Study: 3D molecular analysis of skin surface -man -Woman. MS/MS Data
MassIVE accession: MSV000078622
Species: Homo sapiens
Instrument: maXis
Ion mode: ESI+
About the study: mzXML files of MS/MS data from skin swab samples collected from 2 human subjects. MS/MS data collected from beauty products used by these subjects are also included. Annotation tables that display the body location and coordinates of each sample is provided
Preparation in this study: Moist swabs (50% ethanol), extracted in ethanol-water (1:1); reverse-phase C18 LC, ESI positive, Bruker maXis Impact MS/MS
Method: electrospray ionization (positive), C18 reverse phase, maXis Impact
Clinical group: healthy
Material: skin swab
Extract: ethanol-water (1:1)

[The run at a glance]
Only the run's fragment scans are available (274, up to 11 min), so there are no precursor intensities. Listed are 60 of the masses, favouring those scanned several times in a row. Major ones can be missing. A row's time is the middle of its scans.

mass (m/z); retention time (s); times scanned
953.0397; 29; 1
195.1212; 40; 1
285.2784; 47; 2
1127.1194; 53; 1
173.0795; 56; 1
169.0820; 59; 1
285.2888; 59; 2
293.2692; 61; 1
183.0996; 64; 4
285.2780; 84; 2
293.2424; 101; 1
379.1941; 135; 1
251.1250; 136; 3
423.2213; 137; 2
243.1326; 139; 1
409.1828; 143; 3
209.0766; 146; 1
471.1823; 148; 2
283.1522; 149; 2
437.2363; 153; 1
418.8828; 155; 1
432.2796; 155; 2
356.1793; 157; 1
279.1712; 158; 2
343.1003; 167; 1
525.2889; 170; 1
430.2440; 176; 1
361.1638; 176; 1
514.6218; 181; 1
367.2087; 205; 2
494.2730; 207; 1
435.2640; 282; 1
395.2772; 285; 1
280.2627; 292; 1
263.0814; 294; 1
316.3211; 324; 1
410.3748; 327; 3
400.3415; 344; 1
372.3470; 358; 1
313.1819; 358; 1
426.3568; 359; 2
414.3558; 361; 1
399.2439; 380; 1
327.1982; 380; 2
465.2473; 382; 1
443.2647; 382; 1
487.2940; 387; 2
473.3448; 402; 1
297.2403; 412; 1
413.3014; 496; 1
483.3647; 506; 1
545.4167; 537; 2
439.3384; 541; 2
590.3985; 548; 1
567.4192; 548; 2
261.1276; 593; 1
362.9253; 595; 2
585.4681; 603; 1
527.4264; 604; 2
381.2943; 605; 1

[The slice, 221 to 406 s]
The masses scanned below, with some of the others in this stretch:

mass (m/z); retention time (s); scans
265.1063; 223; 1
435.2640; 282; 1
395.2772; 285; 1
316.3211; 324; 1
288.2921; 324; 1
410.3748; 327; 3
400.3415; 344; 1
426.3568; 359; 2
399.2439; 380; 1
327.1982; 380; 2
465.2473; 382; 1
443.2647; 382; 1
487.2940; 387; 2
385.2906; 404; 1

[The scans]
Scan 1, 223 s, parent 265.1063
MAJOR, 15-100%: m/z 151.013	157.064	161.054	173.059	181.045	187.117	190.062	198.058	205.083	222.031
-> Tentative composition C14H17O5+. Much of the strong signal is not assigned to this ion.

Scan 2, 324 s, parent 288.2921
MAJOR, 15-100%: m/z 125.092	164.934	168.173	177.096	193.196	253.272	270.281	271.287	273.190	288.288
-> Tentative composition C17H38NO2+. This scan alone may not settle the call. Much of the strong signal is not assigned to this ion.

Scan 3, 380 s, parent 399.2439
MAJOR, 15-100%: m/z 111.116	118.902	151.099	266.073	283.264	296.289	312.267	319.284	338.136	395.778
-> Tentative composition C18H39O7S+. This ion alone may not settle the call. Much of the strong signal is not assigned to this ion.

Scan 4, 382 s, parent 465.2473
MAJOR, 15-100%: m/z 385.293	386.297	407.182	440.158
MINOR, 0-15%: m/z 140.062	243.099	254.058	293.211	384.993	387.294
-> Tentative composition C20H42NaO8S+. This ion alone may not settle the call.
Assigned peaks:
- 385.293 C20H42NaO5+

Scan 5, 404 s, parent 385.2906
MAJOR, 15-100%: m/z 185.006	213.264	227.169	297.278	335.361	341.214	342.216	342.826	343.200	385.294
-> Tentative composition C20H42NaO5+. This ion alone may not settle the call.

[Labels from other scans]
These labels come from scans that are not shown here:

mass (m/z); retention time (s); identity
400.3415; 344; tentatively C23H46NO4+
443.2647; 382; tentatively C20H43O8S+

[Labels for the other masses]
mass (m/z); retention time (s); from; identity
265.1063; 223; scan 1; tentatively C14H17O5+ (the spectrum may be mixed)
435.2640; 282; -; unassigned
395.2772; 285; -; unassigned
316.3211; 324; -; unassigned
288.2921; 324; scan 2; tentatively C17H38NO2+ (the spectrum may be mixed)
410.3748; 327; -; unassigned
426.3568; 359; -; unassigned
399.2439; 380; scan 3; tentatively C18H39O7S+ (the spectrum may be mixed)
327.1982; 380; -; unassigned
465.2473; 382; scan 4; tentatively C20H42NaO8S+
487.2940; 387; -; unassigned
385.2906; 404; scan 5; tentatively C20H42NaO5+